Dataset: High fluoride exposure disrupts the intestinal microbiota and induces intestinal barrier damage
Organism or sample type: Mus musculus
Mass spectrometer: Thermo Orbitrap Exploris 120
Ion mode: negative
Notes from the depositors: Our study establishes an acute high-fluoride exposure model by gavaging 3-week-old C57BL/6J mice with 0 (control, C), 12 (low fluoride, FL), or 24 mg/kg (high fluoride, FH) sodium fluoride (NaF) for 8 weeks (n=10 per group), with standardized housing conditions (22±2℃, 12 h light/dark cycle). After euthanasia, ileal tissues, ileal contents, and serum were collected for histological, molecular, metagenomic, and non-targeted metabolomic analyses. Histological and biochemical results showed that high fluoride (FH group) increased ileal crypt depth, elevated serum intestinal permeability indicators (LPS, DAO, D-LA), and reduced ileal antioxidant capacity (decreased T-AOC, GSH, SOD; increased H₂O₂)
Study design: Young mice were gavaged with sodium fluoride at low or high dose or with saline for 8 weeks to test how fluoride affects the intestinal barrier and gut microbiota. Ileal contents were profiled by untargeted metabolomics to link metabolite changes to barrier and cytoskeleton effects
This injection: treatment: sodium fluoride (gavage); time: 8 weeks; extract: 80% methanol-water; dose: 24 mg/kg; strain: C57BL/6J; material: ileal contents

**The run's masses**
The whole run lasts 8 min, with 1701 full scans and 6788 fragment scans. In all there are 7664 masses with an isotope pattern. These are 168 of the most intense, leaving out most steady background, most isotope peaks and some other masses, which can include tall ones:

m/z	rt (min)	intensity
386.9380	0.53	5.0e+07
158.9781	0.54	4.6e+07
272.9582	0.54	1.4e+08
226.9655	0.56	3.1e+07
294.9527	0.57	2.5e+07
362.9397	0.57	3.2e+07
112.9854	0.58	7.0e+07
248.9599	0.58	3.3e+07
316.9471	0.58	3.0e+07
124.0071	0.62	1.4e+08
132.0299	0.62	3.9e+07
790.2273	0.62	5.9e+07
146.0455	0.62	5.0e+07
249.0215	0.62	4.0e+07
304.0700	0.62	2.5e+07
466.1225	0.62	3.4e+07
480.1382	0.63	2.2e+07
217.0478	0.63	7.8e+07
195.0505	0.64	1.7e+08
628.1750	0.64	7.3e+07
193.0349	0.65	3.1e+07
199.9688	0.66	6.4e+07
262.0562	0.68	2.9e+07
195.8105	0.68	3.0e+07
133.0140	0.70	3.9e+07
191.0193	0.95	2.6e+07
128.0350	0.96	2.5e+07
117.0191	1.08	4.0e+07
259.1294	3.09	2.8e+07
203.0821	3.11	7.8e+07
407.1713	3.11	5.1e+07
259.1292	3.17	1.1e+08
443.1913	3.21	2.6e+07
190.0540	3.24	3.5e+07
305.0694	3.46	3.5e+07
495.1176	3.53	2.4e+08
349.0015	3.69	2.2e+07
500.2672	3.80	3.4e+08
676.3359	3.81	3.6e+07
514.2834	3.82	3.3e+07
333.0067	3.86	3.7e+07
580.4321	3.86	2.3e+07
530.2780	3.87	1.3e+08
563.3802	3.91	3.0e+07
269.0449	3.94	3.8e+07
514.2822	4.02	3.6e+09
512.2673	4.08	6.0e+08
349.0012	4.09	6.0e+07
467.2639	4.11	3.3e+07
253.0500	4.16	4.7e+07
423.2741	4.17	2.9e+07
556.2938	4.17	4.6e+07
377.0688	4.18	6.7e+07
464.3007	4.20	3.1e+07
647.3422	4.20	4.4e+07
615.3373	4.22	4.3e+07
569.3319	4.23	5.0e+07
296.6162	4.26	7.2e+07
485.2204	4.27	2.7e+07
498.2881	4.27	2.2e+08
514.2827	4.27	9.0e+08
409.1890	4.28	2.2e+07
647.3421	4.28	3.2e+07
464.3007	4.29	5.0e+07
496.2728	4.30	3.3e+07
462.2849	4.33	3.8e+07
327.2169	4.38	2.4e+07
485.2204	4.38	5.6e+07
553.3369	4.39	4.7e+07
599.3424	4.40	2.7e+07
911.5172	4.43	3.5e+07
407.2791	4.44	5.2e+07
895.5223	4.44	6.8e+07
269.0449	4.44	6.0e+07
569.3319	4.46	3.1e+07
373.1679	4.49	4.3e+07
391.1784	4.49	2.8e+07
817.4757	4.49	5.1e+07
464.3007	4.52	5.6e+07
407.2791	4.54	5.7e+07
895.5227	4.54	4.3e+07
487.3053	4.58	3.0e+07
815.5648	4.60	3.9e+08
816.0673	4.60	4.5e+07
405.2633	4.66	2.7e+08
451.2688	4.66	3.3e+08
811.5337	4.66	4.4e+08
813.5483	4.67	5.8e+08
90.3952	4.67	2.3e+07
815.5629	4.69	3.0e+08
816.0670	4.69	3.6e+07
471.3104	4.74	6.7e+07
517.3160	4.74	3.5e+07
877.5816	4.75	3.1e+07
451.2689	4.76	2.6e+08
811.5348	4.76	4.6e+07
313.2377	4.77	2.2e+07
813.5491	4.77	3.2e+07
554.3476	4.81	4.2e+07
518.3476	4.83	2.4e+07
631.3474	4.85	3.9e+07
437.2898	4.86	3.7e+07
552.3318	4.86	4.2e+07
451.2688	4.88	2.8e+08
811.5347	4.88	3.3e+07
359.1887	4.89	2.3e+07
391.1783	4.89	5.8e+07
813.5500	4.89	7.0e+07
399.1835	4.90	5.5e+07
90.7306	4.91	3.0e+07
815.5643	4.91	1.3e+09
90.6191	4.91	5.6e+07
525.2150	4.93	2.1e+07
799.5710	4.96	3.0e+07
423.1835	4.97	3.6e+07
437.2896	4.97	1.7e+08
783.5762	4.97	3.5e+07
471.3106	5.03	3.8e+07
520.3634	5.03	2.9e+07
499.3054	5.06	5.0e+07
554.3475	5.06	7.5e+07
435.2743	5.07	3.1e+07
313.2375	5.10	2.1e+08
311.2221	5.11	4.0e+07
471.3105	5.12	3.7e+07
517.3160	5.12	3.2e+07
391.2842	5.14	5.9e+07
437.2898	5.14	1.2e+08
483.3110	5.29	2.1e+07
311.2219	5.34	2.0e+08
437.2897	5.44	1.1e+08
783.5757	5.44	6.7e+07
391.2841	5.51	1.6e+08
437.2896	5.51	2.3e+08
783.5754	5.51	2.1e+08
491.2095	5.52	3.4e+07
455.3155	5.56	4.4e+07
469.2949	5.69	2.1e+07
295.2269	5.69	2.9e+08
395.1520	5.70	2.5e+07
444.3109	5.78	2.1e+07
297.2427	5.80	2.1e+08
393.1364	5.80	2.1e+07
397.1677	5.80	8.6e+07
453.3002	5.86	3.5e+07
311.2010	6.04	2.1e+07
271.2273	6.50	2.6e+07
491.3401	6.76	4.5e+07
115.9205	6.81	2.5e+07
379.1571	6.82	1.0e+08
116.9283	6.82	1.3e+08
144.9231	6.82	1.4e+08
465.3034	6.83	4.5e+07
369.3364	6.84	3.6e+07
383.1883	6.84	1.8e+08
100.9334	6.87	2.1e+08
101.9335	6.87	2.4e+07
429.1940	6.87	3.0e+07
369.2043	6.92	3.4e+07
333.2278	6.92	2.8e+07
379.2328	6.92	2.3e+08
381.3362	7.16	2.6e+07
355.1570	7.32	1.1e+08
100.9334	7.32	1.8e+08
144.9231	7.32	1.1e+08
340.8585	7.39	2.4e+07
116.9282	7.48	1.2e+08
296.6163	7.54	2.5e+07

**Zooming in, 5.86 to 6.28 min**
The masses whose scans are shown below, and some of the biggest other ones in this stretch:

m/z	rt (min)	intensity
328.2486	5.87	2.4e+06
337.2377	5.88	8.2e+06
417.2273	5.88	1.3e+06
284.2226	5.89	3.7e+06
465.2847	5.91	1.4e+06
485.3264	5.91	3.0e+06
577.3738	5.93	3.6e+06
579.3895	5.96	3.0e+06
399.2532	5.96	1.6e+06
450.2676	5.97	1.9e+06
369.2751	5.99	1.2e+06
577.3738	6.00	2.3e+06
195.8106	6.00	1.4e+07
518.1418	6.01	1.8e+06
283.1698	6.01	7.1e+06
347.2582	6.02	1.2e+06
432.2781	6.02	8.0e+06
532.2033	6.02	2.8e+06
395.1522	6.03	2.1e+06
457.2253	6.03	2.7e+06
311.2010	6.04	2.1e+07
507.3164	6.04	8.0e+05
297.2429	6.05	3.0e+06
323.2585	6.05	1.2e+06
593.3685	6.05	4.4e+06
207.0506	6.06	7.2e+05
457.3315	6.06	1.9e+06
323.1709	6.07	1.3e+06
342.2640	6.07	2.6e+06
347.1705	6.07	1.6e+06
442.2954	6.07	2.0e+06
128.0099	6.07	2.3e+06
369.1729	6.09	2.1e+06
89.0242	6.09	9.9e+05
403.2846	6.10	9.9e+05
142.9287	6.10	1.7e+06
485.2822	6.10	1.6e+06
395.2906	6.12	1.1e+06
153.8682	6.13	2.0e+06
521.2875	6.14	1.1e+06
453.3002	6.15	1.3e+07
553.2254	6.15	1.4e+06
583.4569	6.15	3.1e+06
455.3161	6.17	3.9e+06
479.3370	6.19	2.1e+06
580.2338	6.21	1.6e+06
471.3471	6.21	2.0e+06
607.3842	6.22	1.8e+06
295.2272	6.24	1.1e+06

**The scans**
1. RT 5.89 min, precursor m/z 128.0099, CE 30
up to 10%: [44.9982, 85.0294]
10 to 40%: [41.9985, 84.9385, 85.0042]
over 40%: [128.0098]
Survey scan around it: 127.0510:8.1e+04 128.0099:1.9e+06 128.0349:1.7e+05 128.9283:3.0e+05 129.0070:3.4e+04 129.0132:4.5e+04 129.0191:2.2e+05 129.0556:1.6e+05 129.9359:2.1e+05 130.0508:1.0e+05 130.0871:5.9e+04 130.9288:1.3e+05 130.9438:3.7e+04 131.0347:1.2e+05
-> Composition C3H2N3O3-; not identified further. Confidence 1.00.
Peak formulas, by exact mass:
  m/z 41.9985 CNO- (loss of C2H2N2O2)
  m/z 85.0042 C2HN2O2- (loss of HNCO)
  m/z 128.0098 precursor

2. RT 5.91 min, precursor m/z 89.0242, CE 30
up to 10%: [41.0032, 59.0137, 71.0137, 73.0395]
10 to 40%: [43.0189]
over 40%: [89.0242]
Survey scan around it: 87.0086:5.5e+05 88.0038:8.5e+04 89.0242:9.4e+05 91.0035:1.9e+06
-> Composition C3H5O3-; not identified further. May be an in-source fragment. Confidence 1.00.
Peak formulas, by exact mass:
  m/z 41.0032 C2HO- (loss of CH4O2)
  m/z 43.0189 C2H3O- (loss of CH2O2)
  m/z 59.0137 C2H3O2- (loss of CH2O)
  m/z 71.0137 C3H3O2- (loss of H2O)
  m/z 89.0242 precursor

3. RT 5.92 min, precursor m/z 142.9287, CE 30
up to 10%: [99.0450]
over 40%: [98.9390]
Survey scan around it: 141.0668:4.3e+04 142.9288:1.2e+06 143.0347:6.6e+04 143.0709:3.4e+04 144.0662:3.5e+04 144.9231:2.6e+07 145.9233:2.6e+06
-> Likely inorganic or metal-containing ion. Confidence 0.80.

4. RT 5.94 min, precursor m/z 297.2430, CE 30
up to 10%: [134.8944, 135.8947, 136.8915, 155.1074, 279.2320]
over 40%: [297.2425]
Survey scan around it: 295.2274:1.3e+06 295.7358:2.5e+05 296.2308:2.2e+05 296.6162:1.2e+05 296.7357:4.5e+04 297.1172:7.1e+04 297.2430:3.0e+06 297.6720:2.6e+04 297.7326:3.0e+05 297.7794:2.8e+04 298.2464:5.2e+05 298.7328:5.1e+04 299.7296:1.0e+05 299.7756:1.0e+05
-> Composition C18H33O3-; not identified further.

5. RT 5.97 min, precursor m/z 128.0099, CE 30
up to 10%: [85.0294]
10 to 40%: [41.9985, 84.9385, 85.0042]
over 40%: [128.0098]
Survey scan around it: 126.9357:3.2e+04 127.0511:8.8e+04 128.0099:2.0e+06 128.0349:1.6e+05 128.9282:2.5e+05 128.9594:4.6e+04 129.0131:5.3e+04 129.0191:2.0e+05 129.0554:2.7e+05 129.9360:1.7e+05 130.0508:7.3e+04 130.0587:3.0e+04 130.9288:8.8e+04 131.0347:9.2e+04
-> Composition C3H2N3O3-; not identified further. Confidence 1.00.
Peak formulas, by exact mass:
  m/z 41.9985 CNO- (loss of C2H2N2O2)
  m/z 85.0042 C2HN2O2- (loss of HNCO)
  m/z 128.0098 precursor

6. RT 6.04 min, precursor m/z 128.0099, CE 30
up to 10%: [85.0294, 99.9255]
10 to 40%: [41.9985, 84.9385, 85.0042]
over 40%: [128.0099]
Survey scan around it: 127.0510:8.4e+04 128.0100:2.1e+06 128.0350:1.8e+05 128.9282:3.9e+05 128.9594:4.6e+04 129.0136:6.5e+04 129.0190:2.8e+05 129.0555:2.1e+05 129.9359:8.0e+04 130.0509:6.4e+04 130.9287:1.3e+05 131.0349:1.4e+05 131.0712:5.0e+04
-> Composition C3H2N3O3-; not identified further. Confidence 1.00.
Peak formulas, by exact mass:
  m/z 41.9985 CNO- (loss of C2H2N2O2)
  m/z 85.0042 C2HN2O2- (loss of HNCO)
  m/z 128.0099 precursor

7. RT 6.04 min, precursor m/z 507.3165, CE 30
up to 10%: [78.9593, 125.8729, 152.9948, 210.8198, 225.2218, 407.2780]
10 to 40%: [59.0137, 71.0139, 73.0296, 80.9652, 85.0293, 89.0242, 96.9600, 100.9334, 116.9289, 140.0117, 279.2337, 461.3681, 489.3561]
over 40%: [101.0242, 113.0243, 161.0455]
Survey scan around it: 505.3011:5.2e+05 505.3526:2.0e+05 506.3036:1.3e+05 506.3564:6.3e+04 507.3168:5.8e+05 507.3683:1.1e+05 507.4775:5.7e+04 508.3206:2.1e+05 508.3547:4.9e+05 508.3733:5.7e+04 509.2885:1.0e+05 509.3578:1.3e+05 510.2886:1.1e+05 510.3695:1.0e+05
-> Ion formula probably C25H47O10-. Confidence 0.59.
Peak formulas, by exact mass:
  m/z 59.0137 C2H3O2-
  m/z 71.0139 C3H3O2-
  m/z 73.0296 C3H5O2-
  m/z 85.0293 C4H5O2-
  m/z 89.0242 C3H5O3-
  m/z 101.0242 C4H5O3-
  m/z 113.0243 C5H5O3-
  m/z 140.0117 C6H4O4-•
  m/z 161.0455 C6H9O5-
  m/z 225.2218 C15H29O-

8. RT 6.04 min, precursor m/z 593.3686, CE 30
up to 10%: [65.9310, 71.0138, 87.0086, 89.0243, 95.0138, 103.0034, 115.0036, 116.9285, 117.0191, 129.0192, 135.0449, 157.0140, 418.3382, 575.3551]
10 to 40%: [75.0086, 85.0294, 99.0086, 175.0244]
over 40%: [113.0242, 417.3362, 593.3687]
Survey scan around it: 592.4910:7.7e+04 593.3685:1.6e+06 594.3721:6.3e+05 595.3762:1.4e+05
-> Composition C33H53O9-; not identified further. Confidence 0.98.
Peak formulas, by exact mass:
  m/z 75.0086 C2H3O3-
  m/z 85.0294 C4H5O2-
  m/z 95.0138 C5H3O2-
  m/z 99.0086 C4H3O3-
  m/z 103.0034 C3H3O4-
  m/z 113.0242 C5H5O3-
  m/z 115.0036 C4H3O4-
  m/z 117.0191 C4H5O4-
  m/z 129.0192 C5H5O4-
  m/z 135.0449 C8H7O2-
  m/z 157.0140 C6H5O5-
  m/z 175.0244 C6H7O6-
  m/z 417.3362 C27H45O3-
  m/z 593.3687 precursor

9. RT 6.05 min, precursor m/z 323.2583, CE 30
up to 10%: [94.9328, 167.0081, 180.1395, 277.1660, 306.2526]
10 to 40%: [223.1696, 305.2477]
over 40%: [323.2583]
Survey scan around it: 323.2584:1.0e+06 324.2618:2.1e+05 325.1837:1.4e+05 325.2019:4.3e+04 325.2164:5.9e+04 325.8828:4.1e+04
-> Likely the lipid FA 20:2;O (C20H36O3, [M-H]-). Confidence 0.74.
Peak formulas, by exact mass:
  m/z 223.1696 C14H23O2-
  m/z 305.2477 C20H33O2- (loss of H2O)
  m/z 323.2583 precursor

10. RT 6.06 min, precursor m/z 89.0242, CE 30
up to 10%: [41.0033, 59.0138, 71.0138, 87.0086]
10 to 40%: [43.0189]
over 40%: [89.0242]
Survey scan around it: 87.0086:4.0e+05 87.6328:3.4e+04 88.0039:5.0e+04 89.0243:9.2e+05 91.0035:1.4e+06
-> Composition C3H5O3-; not identified further. May be an in-source fragment. Confidence 1.00.
Peak formulas, by exact mass:
  m/z 41.0033 C2HO- (loss of CH4O2)
  m/z 43.0189 C2H3O- (loss of CH2O2)
  m/z 59.0138 C2H3O2- (loss of CH2O)
  m/z 71.0138 C3H3O2- (loss of H2O)
  m/z 89.0242 precursor

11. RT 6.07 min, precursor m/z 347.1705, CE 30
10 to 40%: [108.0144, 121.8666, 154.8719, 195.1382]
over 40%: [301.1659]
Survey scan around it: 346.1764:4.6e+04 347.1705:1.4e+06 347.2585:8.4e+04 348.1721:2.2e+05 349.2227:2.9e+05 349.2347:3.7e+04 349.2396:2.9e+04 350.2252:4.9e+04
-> Composition C16H27O8-; not identified further. Confidence 0.98.
Peak formulas, by exact mass:
  m/z 195.1382 C12H19O2-
  m/z 301.1659 C15H25O6- (loss of CH2O2)

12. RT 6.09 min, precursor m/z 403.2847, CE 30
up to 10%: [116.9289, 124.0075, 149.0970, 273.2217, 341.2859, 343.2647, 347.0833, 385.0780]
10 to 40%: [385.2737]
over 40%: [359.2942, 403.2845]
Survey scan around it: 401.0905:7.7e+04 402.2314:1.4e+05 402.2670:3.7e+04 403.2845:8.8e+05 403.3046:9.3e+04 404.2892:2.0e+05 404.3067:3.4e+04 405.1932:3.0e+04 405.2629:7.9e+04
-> Likely formula C25H40O4 ([M-H]-, ion C25H39O4-). Confidence 0.95.
Peak formulas, by exact mass:
  m/z 273.2217 C19H29O-
  m/z 359.2942 C24H39O2- (loss of CO2)
  m/z 385.2737 C25H37O3- (loss of H2O)
  m/z 403.2845 precursor

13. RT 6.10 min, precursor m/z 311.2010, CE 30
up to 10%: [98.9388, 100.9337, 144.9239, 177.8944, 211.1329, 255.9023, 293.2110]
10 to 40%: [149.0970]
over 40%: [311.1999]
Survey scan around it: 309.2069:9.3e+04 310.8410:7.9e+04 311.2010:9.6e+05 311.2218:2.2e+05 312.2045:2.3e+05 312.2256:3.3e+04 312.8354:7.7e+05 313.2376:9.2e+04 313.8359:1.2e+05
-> Likely formula C21H28O2 ([M-H]-, ion C21H27O2-). Confidence 0.96.
Peak formulas, by exact mass:
  m/z 149.0970 C10H13O-
  m/z 311.1999 precursor
Ranked candidates for C21H28O2 [M-H]-:
  0.10 2-[(3,5-diethyl-2-hydroxyphenyl)methyl]-4,6-diethylphenol, CCc1cc(CC)c(O)c(Cc2cc(CC)cc(CC)c2O)c1
  0.07 4-tert-butyl-2-[(5-tert-butyl-2-hydroxyphenyl)methyl]phenol, CC(C)(C)c1ccc(O)c(Cc2cc(C(C)(C)C)ccc2O)c1
  0.05 2-tert-butyl-6-[(3-tert-butyl-2-hydroxyphenyl)methyl]phenol, CC(C)(C)c1cccc(Cc2cccc(C(C)(C)C)c2O)c1O
  0.04 2-tert-butyl-4-[(3-tert-butyl-4-hydroxyphenyl)methyl]phenol, CC(C)(C)c1cc(Cc2ccc(O)c(C(C)(C)C)c2)ccc1O
  0.04 Cc1cc(O)c(C(C)C)cc1Cc1cc(C(C)C)c(O)cc1C
  0.70 none of these

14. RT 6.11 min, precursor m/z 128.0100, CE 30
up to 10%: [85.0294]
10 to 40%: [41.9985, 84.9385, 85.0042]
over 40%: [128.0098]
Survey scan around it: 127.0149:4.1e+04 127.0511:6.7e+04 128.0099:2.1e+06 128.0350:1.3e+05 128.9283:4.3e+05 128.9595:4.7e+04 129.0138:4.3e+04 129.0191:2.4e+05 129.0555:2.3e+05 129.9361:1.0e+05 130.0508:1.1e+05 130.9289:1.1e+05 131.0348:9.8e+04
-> Composition C3H2N3O3-; not identified further. Confidence 1.00.
Peak formulas, by exact mass:
  m/z 41.9985 CNO- (loss of C2H2N2O2)
  m/z 85.0042 C2HN2O2- (loss of HNCO)
  m/z 128.0098 precursor

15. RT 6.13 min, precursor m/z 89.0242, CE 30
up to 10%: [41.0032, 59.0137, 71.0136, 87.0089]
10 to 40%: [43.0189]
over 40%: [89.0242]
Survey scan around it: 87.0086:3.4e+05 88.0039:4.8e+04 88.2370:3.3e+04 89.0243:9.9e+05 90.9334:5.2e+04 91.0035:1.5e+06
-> Composition C3H5O3-; not identified further. Confidence 1.00.
Peak formulas, by exact mass:
  m/z 41.0032 C2HO- (loss of CH4O2)
  m/z 43.0189 C2H3O- (loss of CH2O2)
  m/z 59.0137 C2H3O2- (loss of CH2O)
  m/z 71.0136 C3H3O2- (loss of H2O)
  m/z 89.0242 precursor

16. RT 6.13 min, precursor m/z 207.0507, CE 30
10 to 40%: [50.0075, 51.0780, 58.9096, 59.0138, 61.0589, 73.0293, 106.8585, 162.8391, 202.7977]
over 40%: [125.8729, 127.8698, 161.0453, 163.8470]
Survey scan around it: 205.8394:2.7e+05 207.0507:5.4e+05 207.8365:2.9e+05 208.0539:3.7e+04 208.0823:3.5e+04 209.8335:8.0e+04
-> Composition C7H11O7-; not identified further. Much of the strong signal is not assigned to this ion.

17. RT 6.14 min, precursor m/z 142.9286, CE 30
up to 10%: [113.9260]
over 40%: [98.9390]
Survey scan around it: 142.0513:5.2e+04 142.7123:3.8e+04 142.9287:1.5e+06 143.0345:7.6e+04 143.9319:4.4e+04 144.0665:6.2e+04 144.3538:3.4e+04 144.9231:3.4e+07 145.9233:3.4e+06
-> Likely inorganic or metal-containing ion. This scan alone may not settle the call. Confidence 0.78.

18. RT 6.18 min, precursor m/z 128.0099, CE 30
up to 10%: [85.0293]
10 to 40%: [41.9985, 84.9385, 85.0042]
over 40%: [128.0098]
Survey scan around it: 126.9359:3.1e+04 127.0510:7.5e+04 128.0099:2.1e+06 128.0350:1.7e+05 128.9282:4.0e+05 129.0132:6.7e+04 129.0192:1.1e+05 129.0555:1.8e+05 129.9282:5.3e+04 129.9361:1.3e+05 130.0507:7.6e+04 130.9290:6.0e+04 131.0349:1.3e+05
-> Composition C3H2N3O3-; not identified further. Confidence 1.00.
Peak formulas, by exact mass:
  m/z 41.9985 CNO- (loss of C2H2N2O2)
  m/z 85.0042 C2HN2O2- (loss of HNCO)
  m/z 128.0098 precursor

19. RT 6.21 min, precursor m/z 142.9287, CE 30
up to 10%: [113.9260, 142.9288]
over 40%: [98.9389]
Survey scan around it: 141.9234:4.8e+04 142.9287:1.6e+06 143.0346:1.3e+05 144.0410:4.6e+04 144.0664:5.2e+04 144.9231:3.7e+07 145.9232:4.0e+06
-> Likely inorganic or metal-containing ion. This scan alone may not settle the call. Confidence 0.78.

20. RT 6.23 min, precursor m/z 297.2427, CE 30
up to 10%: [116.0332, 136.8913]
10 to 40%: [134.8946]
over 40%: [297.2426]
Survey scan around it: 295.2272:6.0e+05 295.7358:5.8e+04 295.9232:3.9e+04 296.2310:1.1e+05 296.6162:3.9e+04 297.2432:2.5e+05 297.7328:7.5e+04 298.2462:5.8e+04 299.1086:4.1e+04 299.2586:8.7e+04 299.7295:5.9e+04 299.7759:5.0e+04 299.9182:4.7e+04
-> Composition C18H33O3-; not identified further. This scan alone may not settle the call.

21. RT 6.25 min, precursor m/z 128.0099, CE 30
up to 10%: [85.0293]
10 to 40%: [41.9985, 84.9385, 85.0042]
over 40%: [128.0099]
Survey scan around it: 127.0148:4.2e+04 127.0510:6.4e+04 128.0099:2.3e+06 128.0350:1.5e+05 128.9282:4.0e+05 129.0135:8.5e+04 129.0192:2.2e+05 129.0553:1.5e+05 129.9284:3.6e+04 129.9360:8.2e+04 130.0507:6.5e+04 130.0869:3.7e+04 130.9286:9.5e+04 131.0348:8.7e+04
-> Composition C3H2N3O3-; not identified further. Confidence 1.00.
Peak formulas, by exact mass:
  m/z 41.9985 CNO- (loss of C2H2N2O2)
  m/z 85.0042 C2HN2O2- (loss of HNCO)
  m/z 128.0099 precursor

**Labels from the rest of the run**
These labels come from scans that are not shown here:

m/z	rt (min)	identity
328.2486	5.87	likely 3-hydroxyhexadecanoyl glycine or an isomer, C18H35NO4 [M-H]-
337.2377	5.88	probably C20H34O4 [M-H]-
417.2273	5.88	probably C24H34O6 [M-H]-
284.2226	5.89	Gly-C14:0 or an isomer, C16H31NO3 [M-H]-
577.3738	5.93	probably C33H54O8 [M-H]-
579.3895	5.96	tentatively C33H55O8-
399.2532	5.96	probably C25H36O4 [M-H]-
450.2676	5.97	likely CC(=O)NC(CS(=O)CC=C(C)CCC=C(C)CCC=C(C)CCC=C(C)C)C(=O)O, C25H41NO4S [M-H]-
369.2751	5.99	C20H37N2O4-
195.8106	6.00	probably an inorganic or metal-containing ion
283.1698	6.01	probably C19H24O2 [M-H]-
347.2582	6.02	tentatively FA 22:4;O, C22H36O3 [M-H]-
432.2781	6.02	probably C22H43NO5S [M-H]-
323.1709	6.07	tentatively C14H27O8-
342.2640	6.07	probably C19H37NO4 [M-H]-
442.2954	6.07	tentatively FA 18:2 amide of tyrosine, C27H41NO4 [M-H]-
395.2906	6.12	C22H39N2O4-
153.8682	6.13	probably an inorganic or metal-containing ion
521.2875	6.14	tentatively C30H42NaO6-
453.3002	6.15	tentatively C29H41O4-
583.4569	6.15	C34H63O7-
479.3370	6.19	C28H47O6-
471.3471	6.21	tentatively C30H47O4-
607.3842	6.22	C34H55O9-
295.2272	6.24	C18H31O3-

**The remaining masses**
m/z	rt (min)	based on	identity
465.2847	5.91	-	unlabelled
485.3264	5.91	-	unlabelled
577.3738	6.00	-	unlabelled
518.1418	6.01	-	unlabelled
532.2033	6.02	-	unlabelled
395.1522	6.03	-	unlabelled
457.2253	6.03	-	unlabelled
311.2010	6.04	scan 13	probably C21H28O2 [M-H]-
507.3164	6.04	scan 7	tentatively C25H47O10-
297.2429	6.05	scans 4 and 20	probably C18H33O3-
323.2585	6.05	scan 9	likely FA 20:2;O, C20H36O3 [M-H]-
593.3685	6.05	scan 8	C33H53O9-
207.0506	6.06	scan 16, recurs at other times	probably C7H11O7- (the spectrum may be mixed) (perhaps background, or a peak's tail)
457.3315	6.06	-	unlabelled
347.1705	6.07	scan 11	C16H27O8-
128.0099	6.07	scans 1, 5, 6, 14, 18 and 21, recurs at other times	C3H2N3O3- (perhaps background, or a peak's tail)
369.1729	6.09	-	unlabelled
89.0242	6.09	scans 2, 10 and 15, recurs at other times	C3H5O3- (perhaps background, or a peak's tail)
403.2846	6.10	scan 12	probably C25H40O4 [M-H]-
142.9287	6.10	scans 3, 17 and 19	probably an inorganic or metal-containing ion
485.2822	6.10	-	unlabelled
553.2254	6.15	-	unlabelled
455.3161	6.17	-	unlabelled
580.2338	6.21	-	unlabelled